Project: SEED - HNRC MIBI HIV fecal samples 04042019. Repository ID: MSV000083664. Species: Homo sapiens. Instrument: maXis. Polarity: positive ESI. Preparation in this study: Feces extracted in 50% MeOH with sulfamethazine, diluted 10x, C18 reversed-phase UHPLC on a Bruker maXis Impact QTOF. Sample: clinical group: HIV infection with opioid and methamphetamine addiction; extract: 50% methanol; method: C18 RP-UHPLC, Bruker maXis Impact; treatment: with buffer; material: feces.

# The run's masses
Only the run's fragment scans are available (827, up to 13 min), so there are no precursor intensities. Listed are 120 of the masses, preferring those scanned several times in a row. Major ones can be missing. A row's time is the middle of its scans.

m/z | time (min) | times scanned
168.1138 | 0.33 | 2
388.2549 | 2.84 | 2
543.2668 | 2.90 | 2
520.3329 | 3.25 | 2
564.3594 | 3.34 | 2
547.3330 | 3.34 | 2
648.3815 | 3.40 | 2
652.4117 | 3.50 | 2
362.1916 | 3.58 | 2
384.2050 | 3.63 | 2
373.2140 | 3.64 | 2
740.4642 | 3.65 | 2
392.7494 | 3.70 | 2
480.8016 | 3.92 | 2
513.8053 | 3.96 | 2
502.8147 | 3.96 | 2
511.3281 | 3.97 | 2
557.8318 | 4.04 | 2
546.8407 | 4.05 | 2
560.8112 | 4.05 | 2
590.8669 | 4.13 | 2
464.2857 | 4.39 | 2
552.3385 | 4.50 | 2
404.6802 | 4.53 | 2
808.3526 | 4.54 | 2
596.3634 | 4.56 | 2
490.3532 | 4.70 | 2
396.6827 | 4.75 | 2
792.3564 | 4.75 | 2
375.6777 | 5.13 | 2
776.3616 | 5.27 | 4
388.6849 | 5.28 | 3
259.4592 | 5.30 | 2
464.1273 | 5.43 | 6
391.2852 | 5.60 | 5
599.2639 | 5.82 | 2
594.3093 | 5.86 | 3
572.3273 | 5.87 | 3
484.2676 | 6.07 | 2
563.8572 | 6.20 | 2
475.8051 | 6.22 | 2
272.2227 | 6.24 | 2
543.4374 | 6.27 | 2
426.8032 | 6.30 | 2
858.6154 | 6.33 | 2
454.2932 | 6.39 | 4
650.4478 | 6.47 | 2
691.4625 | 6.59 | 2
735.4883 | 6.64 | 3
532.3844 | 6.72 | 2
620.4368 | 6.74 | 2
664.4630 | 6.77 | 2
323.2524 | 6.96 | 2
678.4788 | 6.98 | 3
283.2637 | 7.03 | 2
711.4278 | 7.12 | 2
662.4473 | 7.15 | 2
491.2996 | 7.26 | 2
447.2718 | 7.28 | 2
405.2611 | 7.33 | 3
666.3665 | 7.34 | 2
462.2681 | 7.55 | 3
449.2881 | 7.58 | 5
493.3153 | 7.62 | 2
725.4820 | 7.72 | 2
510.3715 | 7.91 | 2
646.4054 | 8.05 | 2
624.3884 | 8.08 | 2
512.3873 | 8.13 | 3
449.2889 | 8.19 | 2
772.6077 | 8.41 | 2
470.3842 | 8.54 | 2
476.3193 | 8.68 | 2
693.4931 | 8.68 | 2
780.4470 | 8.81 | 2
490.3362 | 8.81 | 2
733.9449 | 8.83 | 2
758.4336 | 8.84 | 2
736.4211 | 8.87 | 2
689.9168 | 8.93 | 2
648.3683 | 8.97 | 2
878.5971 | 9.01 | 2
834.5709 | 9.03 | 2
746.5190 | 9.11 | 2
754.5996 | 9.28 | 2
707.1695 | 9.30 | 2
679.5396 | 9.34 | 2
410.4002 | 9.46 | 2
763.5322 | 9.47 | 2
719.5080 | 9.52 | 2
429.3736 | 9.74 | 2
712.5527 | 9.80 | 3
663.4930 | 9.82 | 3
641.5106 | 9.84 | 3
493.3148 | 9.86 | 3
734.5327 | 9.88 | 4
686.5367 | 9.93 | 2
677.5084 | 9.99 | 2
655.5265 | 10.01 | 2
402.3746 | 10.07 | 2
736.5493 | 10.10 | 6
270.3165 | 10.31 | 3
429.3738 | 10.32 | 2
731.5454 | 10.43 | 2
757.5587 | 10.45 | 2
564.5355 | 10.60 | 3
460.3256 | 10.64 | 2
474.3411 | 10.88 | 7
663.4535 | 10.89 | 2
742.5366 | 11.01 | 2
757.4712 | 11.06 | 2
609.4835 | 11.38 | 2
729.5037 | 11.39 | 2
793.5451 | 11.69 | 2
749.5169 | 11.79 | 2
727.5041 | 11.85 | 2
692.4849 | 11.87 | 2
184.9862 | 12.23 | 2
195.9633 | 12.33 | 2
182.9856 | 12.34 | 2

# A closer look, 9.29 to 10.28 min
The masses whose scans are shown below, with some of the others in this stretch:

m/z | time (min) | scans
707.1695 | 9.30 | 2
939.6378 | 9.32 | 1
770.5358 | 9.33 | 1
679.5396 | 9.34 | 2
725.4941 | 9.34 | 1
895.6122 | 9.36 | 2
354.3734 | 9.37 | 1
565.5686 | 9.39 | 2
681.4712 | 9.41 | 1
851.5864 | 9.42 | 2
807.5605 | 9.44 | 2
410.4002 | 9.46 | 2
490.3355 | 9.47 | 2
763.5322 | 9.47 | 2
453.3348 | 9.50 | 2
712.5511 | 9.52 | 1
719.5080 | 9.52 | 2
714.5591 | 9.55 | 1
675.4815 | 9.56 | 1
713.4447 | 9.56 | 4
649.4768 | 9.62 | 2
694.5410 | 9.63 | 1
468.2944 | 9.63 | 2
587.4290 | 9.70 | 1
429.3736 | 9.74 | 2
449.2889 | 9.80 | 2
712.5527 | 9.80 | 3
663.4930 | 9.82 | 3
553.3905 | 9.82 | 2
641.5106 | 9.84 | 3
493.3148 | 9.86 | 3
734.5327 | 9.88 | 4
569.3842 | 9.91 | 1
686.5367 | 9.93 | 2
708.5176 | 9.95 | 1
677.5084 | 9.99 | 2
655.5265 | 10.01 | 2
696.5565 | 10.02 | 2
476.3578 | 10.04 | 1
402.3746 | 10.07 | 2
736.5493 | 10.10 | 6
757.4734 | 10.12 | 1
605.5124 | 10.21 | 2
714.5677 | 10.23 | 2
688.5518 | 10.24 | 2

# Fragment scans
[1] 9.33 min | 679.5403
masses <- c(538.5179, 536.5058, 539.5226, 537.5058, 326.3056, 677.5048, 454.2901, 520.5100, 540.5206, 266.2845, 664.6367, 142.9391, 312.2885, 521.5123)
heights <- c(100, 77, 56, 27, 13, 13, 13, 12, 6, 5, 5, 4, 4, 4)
Composition C36H76N2O7P+; not identified further. Confidence 0.97. Class: Organic phosphoric acids and derivatives.
Annotated peaks:
- 266.2845: C18H36N+
- 326.3056: C20H40NO2+
- 520.5100: C34H66NO2+
- 536.5058: C34H66NO3+

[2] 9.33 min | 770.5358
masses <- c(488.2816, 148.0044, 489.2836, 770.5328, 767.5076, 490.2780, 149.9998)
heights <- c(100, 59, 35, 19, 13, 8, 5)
[M+Na]+ of C44H77NO6S; probably CCCCCCCCC=CCCCCCCCC(=O)OC1CCC2(C)C(CCC3C2CCC2(C)C(C(C)CCC(=O)NCCS(=O)(=O)O)CCC32)C1 or a near isomer. Confidence 0.70.
Annotated peaks:
- 149.9998: C5H5NNaOS+
- 488.2816: C26H43NNaO4S+
- 770.5328: precursor

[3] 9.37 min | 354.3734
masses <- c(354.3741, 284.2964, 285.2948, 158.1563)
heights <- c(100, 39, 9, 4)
Composition C23H48NO+; not identified further. Confidence 0.99.
Ranked candidates for C23H47NO [M+H]+:
- N-pentan-3-yloctadecanamide, CCCCCCCCCCCCCCCCCC(=O)NC(CC)CC, p=0.09
- N-(3-methylbutyl)octadecanamide, CCCCCCCCCCCCCCCCCC(=O)NCCC(C)C, p=0.06
- amylamine-C18:0, CCCCCCCCCCCCCCCCCC(=O)NCCCCC, p=0.05
- N-(3-methylbutan-2-yl)octadecanamide, CCCCCCCCCCCCCCCCCC(=O)NC(C)C(C)C, p=0.04
- other, p=0.76
Annotated peaks:
- 284.2964: C18H38NO+ (loss of C5H10)
- 354.3741: precursor

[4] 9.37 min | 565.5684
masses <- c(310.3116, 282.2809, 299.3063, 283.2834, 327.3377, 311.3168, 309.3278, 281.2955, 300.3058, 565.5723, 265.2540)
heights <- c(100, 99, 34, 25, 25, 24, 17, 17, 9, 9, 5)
[M+H]+ of C36H72N2O2; probably N-[2-(hexadecanoylamino)ethyl]octadecanamide, CCCCCCCCCCCCCCCCCC(=O)NCCNC(=O)CCCCCCCCCCCCCCC or a near isomer. Confidence 0.73.
Annotated peaks:
- 265.2540: C18H33O+
- 281.2955: C18H37N2+
- 282.2809: C18H36NO+
- 299.3063: C18H39N2O+
- 309.3278: C20H41N2+
- 310.3116: C20H40NO+
- 327.3377: C20H43N2O+
- 565.5723: precursor

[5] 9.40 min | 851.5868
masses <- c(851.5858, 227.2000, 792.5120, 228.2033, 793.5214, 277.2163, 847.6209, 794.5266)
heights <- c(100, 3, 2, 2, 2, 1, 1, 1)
Composition C46H84NaO12+; not identified further. Another ion of the same compound would help confirm this.

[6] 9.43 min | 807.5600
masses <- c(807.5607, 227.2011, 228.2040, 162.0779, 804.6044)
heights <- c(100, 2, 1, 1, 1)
Composition C44H80NaO11+; not identified further. Another ion of the same compound would help confirm this.

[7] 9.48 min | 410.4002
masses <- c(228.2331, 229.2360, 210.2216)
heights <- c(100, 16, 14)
Candidate ion formulas, none certain: C26H52NO2+ 0.48. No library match.

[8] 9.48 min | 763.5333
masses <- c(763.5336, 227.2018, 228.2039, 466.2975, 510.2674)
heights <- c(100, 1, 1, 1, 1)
Composition C42H76NaO10+; not identified further. Another ion of the same compound would help confirm this.

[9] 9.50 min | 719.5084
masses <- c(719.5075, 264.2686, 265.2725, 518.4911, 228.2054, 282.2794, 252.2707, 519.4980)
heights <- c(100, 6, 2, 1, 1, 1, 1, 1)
Composition C40H72NaO9+; not identified further. Another ion of the same compound would help confirm this.

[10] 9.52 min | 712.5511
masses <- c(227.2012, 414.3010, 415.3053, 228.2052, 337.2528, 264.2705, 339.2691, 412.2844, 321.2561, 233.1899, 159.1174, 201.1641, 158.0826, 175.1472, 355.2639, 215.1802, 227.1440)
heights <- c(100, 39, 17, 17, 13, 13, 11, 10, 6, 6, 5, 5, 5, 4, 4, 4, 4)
C44H74NO6+; most likely C44H73NO6 as [M+H]+. No structure assigned. This scan alone may not settle the call. Confidence 0.79.
Ranked candidates for C44H73NO6 [M+H]+:
- CCCCCC=CCC=CCCCCCCCC(=O)OC1CCC2(C)C(CCC3C2CC(O)C2(C)C(C(C)CCC(=O)NCC(=O)O)CCC32)C1, p=0.34
- CCCCCC=CCC=CCCCCCCCC(=O)OC1CCC2(C)C(C1)CC(O)C1C2CCC2(C)C(C(C)CCC(=O)NCC(=O)O)CCC12 (in silico), p=0.04
- other, p=0.62
Annotated peaks:
- 158.0826: C7H12NO3+
- 159.1174: C12H15+
- 201.1641: C15H21+
- 215.1802: C16H23+
- 227.1440: C16H19O+
- 227.2012: C14H27O2+
- 264.2705: C18H34N+
- 337.2528: C24H33O+
- 339.2691: C24H35O+
- 355.2639: C24H35O2+
- 414.3010: C26H40NO3+

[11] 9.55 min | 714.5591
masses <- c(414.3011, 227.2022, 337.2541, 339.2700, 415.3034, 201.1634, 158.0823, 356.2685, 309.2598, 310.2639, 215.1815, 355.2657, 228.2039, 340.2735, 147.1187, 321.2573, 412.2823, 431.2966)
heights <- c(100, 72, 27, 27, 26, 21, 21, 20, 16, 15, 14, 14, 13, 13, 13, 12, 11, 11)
Small ions: 158.0823 C7H12NO3+. Formula: undetermined. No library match.

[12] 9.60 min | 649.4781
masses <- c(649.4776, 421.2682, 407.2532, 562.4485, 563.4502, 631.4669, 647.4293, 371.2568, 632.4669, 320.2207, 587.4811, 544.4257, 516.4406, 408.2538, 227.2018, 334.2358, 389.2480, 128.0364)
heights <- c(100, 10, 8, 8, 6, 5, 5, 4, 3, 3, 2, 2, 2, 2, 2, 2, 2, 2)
C35H66N2NaO7+; most likely C35H66N2O7 as [M+Na]+. No structure assigned. Confidence 0.96. Class: Carboxylic acids and derivatives.
Ranked candidates for C35H66N2O7 [M+Na]+:
- CCCCCCCCCCCCCCC(=O)OC(CCCCCCC)CCCCCCC(=O)NCC(=O)NC(CO)C(=O)O, p=0.09
- CC(C)CCCCCCCCCCCC(=O)OC(CCCCCCCCCC(C)C)CC(=O)NCC(=O)NC(CO)C(=O)O (in silico), p=0.07
- NAGlySer 14:0/16:0, CCCCCCCCCCCCCC(=O)OC(CCCCCCCC)CCCCCCC(=O)NCC(=O)NC(CO)C(=O)O, p=0.07
- CC(C)CCCCCCCCCCC(=O)OC(CCCCCCCCCCC(C)C)CC(=O)NCC(=O)NC(CO)C(=O)O (in silico), p=0.05
- other, p=0.72
Annotated peaks:
- 227.2018: C14H27O2+
- 320.2207: C17H31NNaO3+
- 334.2358: C18H33NNaO3+
- 407.2532: C20H36N2NaO5+
- 421.2682: C21H38N2NaO5+
- 516.4406: C31H59NNaO3+ (loss of C4H7NO4)
- 587.4811: C34H64N2NaO4+ (loss of CH2O3)
- 631.4669: C35H64N2NaO6+ (loss of H2O)
- 649.4776: precursor

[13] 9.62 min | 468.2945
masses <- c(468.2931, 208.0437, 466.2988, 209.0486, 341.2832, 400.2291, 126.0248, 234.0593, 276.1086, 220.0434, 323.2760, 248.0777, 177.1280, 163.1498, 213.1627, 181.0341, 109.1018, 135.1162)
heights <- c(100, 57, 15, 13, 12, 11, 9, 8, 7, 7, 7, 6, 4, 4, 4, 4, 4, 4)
Small ions: 109.1018 C8H13+. Formula: undetermined. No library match.

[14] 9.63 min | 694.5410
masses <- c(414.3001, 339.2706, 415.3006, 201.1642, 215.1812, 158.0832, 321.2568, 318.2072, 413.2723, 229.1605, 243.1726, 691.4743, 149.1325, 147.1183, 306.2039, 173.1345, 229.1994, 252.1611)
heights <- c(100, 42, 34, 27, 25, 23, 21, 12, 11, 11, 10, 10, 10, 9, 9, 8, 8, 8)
Tentative composition C44H72NO5+. Another ion of the same compound would help confirm this.

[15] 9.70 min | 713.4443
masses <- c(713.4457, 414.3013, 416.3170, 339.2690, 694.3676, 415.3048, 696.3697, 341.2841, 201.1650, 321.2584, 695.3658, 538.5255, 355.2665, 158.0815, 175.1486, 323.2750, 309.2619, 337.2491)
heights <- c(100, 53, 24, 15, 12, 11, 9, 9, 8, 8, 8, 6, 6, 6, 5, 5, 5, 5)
Tentative composition C36H66NaO12+. Another ion of the same compound would help confirm this. Confidence 0.70.
Annotated peaks:
- 175.1486: C13H19+
- 201.1650: C15H21+
- 323.2750: C24H35+
- 355.2665: C24H35O2+
- 713.4457: precursor

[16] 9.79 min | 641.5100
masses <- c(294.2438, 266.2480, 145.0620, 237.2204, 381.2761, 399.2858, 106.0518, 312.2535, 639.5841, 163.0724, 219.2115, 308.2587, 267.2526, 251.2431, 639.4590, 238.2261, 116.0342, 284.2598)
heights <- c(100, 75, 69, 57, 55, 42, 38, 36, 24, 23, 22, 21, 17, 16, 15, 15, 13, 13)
C36H69N2O7+; most likely C36H68N2O7 as [M+H]+. No structure assigned. Confidence 0.97. Class: Carboxylic acids and derivatives.
Ranked candidates for C36H68N2O7 [M+H]+:
- Topostin D (D640), CCCCCCCCCCCCCC(CC(=O)NCC(=O)NC(CO)C(=O)O)OC(=O)CCCCCCCCCCCC(C)C, p=0.21
- CC(C)CCCCCCCCCCCC(=O)OC(CCCCCCCCCCC(C)C)CC(=O)NCC(=O)NC(CO)C(=O)O, p=0.20
- NAGlySer 15:0/16:0, CCCCCCCCCCCCCCC(=O)OC(CCCCCCCC)CCCCCCC(=O)NCC(=O)NC(CO)C(=O)O, p=0.13
- other, p=0.46
Annotated peaks:
- 116.0342: C4H6NO3+
- 145.0620: C5H9N2O3+
- 163.0724: C5H11N2O4+
- 219.2115: C16H27+
- 266.2480: C17H32NO+
- 284.2598: C17H34NO2+
- 294.2438: C18H32NO2+
- 308.2587: C19H34NO2+
- 312.2535: C18H34NO3+
- 381.2761: C21H37N2O4+
- 399.2858: C21H39N2O5+

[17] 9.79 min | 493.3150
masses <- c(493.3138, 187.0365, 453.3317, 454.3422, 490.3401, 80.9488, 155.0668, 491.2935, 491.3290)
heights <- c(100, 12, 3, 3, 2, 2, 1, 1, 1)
Tentative composition C26H46NaO7+. Another ion of the same compound would help confirm this.

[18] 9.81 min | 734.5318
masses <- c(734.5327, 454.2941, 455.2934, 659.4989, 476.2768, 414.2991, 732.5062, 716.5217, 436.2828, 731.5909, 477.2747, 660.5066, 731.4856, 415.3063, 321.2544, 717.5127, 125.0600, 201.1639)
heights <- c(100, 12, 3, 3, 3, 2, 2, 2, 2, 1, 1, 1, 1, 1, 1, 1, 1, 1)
Tentative composition C44H73NNaO6+. This scan alone may not settle the call.

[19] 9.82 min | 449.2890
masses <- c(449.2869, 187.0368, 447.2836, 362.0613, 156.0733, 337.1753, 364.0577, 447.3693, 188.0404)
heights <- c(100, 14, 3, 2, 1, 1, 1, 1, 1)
Tentative composition C24H42NaO6+. Another ion of the same compound would help confirm this. Confidence 0.54.

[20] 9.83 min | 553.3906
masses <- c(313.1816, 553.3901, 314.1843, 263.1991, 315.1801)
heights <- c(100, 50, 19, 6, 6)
C30H58NaO5S+; most likely C30H58O5S as [M+Na]+. No structure assigned. Confidence 0.71.
Ranked candidates for C30H58O5S [M+Na]+:
- Didodecyl 3,3'-sulphinylbispropionate, CCCCCCCCCCCCOC(=O)CC[S+]([O-])CCC(=O)OCCCCCCCCCCCC, p=0.37
- other, p=0.63
Annotated peaks:
- 263.1991: C15H28NaO2+
- 313.1816: C15H30NaO3S+
- 553.3901: precursor

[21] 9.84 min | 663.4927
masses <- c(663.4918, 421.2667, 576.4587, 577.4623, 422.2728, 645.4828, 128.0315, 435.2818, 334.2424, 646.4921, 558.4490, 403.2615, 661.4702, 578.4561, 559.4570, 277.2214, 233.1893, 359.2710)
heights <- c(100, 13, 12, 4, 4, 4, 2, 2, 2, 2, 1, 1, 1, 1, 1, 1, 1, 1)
Appears at about the same time as scan 16, and the two masses fit one molecule, C36H68N2O7, as [M+H]+ there and [M+Na]+ here. The ion is then C36H68N2NaO7+.

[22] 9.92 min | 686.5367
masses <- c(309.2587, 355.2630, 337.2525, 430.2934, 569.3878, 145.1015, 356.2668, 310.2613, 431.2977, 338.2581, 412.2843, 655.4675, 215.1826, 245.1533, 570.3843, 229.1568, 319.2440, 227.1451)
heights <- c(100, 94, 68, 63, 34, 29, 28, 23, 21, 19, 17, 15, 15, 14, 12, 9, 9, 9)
Tentative composition C42H72NO6+. This scan alone may not settle the call.

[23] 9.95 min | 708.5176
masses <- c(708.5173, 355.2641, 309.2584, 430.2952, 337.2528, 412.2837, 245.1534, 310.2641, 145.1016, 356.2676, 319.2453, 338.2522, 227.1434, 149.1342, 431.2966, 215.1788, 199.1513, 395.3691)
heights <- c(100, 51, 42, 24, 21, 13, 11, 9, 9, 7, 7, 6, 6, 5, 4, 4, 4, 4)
C42H71NNaO6+; most likely C42H71NO6 as [M+Na]+. No structure assigned. Confidence 0.91. Class: Steroids and steroid derivatives. Another ion of the same compound would help confirm this.
Annotated peaks:
- 145.1016: C11H13+
- 149.1342: C11H17+
- 227.1434: C16H19O+
- 245.1534: C14H22NaO2+
- 319.2453: C24H31+
- 395.3691: C29H47+
- 412.2837: C24H39NNaO3+
- 708.5173: precursor

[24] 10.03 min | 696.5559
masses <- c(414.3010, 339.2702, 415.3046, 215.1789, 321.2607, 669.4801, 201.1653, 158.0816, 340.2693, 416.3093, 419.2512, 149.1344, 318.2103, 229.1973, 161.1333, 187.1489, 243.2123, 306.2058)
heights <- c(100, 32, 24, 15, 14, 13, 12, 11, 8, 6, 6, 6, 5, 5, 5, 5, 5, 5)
Tentative composition C44H74NO5+. Confidence 0.81.
Annotated peaks:
- 158.0816: C7H12NO3+
- 161.1333: C12H17+
- 187.1489: C14H19+
- 201.1653: C15H21+
- 229.1973: C17H25+
- 243.2123: C18H27+
- 321.2607: C24H33+
- 339.2702: C24H35O+
- 414.3010: C26H40NO3+

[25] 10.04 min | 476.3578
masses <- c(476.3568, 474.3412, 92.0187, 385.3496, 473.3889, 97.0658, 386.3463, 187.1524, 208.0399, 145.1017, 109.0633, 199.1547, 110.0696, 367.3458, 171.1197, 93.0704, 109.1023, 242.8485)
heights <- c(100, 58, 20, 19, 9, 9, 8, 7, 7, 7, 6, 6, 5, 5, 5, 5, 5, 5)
Small ions: 145.1017 C11H13+, 109.1023 C8H13+, 97.0658 C6H9O+, 93.0704 C7H9+. Formula: undetermined. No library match.

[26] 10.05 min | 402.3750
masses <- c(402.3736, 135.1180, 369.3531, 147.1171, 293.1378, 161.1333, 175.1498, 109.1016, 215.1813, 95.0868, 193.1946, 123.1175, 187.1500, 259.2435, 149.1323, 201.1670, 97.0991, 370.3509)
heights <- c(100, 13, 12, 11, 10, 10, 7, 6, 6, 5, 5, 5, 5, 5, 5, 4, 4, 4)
Composition C27H48NO+; not identified further. Confidence 0.99. Class: Steroids and steroid derivatives.
Annotated peaks:
- 95.0868: C7H11+
- 109.1016: C8H13+
- 123.1175: C9H15+
- 135.1180: C10H15+
- 147.1171: C11H15+
- 149.1323: C11H17+
- 161.1333: C12H17+
- 175.1498: C13H19+
- 187.1500: C14H19+
- 215.1813: C16H23+ (loss of C11H25NO)
- 259.2435: C19H31+ (loss of C8H17NO)
- 402.3736: precursor

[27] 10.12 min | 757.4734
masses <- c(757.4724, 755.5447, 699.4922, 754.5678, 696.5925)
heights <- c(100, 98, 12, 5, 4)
Tentative composition C38H70NaO13+. Another ion of the same compound would help confirm this.

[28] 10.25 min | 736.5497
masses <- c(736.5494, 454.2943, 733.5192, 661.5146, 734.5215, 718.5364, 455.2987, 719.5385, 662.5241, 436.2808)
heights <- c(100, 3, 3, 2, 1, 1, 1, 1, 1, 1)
C44H75NNaO6+; most likely C44H75NO6 as [M+Na]+. No structure assigned.

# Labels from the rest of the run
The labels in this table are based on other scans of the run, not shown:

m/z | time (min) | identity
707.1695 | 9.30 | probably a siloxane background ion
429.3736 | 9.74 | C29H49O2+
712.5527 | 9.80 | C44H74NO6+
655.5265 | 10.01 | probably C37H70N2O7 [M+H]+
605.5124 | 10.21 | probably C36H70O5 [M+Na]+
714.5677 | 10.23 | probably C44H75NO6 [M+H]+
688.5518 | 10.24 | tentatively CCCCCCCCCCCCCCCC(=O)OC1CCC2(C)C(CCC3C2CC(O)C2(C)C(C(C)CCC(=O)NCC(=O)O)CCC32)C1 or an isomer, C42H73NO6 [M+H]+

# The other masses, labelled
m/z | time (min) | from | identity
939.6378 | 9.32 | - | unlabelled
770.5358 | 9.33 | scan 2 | likely CCCCCCCCC=CCCCCCCCC(=O)OC1CCC2(C)C(CCC3C2CCC2(C)C(C(C)CCC(=O)NCCS(=O)(=O)O)CCC32)C1 or an isomer, C44H77NO6S [M+Na]+
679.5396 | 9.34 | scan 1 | C36H76N2O7P+
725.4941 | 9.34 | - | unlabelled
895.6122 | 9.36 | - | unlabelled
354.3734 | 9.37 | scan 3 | C23H48NO+
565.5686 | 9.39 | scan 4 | likely N-[2-(hexadecanoylamino)ethyl]octadecanamide or an isomer, C36H72N2O2 [M+H]+, usually a lab contaminant
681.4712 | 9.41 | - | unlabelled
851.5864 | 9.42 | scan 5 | probably C46H84NaO12+
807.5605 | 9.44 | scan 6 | probably C44H80NaO11+
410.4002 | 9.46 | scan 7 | unlabelled
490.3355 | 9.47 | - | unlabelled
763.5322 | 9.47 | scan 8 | probably C42H76NaO10+
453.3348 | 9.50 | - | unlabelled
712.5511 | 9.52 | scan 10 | probably C44H73NO6 [M+H]+
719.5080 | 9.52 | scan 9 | probably C40H72NaO9+
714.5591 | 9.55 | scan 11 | unlabelled
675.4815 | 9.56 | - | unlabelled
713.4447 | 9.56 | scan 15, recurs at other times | tentatively C36H66NaO12+ (perhaps background, or a peak's tail)
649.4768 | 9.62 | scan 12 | probably C35H66N2O7 [M+Na]+
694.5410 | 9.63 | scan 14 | tentatively C44H72NO5+
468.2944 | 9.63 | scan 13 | unlabelled
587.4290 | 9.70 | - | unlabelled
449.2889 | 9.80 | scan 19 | tentatively C24H42NaO6+
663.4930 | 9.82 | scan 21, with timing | probably [M+Na]+ of the molecule that gives 641.5106 (C36H68N2O7)
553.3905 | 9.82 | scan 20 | probably C30H58O5S [M+Na]+
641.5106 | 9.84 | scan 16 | probably C36H68N2O7 [M+H]+
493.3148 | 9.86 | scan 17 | tentatively C26H46NaO7+
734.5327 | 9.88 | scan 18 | tentatively C44H73NNaO6+
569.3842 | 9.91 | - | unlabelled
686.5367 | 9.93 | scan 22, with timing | probably [M+H]+ of the molecule that gives 708.5176 (C42H71NO6)
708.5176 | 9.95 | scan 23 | probably C42H71NO6 [M+Na]+
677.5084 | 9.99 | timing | probably [M+Na]+ of the molecule that gives 655.5265 (C37H70N2O7)
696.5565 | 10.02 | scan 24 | tentatively C44H74NO5+
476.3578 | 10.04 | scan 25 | unlabelled
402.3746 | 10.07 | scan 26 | C27H48NO+
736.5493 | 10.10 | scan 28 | probably C44H75NO6 [M+Na]+
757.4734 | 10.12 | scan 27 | tentatively C38H70NaO13+

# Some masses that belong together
- At 9.84 min, 2 masses probably come from one molecule, C36H68N2O7: 641.5106 [M+H]+ and 663.4930 [M+Na]+.
- At 9.95 min, 2 masses probably come from one molecule, C42H71NO6: 708.5176 [M+Na]+ and 686.5367 [M+H]+.
- At 10.01 min, 2 masses probably come from one molecule, C37H70N2O7: 655.5265 [M+H]+ and 677.5084 [M+Na]+.